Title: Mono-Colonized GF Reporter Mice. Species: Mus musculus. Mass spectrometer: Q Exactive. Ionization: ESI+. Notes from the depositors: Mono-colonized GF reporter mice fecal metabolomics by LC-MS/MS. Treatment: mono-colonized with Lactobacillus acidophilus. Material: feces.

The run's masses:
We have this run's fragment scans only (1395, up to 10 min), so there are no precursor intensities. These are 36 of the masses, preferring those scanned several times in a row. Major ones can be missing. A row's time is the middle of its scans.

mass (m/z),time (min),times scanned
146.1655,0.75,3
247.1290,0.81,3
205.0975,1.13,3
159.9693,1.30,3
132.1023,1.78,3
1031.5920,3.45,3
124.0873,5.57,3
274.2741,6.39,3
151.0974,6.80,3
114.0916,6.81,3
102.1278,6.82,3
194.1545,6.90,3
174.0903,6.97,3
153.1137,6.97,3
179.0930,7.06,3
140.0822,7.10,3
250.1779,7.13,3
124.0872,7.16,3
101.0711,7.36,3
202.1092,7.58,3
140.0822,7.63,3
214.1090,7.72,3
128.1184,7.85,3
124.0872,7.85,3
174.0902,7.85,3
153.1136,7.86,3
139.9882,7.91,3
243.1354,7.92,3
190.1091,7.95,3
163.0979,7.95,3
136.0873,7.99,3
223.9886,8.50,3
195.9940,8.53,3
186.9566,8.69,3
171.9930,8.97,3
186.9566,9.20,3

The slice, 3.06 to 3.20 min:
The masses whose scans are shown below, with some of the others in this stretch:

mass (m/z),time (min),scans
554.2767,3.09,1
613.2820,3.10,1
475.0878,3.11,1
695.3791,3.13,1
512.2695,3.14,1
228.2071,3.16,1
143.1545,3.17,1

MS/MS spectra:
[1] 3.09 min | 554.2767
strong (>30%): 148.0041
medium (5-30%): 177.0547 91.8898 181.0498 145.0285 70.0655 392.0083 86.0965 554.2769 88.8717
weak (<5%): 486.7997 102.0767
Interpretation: Likely formula C26H45NO8S ([M+Na]+, ion C26H45NNaO8S+). Estimated probability 0.86. Class: Steroids and steroid derivatives.
Annotated peaks: m/z 70.0655 C4H8N+ | m/z 86.0965 C5H12N+ | m/z 145.0285 C9H5O2+ | m/z 177.0547 C10H9O3+ | m/z 181.0498 C9H9O4+ | m/z 554.2769 C26H45NNaO8S+ (precursor)

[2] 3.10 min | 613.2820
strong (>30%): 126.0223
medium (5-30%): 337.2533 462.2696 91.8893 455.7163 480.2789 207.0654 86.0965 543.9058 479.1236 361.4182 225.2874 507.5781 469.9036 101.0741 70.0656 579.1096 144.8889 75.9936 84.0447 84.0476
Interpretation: Tentatively CC(CCC(=O)NCCS(=O)(=O)O)C1CCC2C3C(OS(=O)(=O)O)C(O)C4CC(O)CCC4(C)C3CCC12C or a related isomer (C26H45NO10S2, [M+NH4]+). This scan alone may not settle the call. Estimated probability 0.51.
Candidates for C26H45NO10S2 [M+NH4]+, with the chance of each: 28% CC(CCC(=O)NCCS(=O)(=O)O)C1CCC2C3C(OS(=O)(=O)O)C(O)C4CC(O)CCC4(C)C3CCC12C | 5% CC(CCC(=O)NCCS(=O)(=O)O)C1CCC2C3C(O)C(O)C4CC(OS(=O)(=O)O)CCC4(C)C3CCC12C (in silico) | 3% 3-Sulfocholyltaurine, CC(CCC(=O)NCCS(=O)(=O)O)C1CCC2C3C(O)CC4CC(OS(=O)(=O)O)CCC4(C)C3CC(O)C12C | 64% other
Annotated peaks: m/z 70.0656 C4H8N+ | m/z 84.0447 C4H6NO+ | m/z 86.0965 C5H12N+ | m/z 126.0223 C2H8NO3S+ | m/z 207.0654 C11H11O4+ | m/z 462.2696 C22H40NO9+

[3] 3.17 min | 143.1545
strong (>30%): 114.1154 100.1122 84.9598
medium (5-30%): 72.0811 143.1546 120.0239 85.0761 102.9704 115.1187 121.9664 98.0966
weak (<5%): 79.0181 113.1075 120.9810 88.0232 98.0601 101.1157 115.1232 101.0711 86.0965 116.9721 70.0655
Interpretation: Likely formula C8H18N2 ([M+H]+, ion C8H19N2+). Estimated probability 0.75.
Annotated peaks: m/z 72.0811 C4H10N+ | m/z 85.0761 C4H9N2+ | m/z 98.0966 C6H12N+ | m/z 100.1122 C6H14N+ | m/z 143.1546 C8H19N2+ (precursor)

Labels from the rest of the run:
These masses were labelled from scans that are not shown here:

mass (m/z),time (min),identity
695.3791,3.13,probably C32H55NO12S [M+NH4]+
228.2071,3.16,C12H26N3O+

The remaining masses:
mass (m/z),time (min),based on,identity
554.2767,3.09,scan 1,probably C26H45NO8S [M+Na]+
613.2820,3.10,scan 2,"tentatively CC(CCC(=O)NCCS(=O)(=O)O)C1CCC2C3C(OS(=O)(=O)O)C(O)C4CC(O)CCC4(C)C3CCC12C or an isomer, C26H45NO10S2 [M+NH4]+"
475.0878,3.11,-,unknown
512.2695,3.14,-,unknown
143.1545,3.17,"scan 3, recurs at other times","probably C8H18N2 [M+H]+ (perhaps background, or a peak's tail)"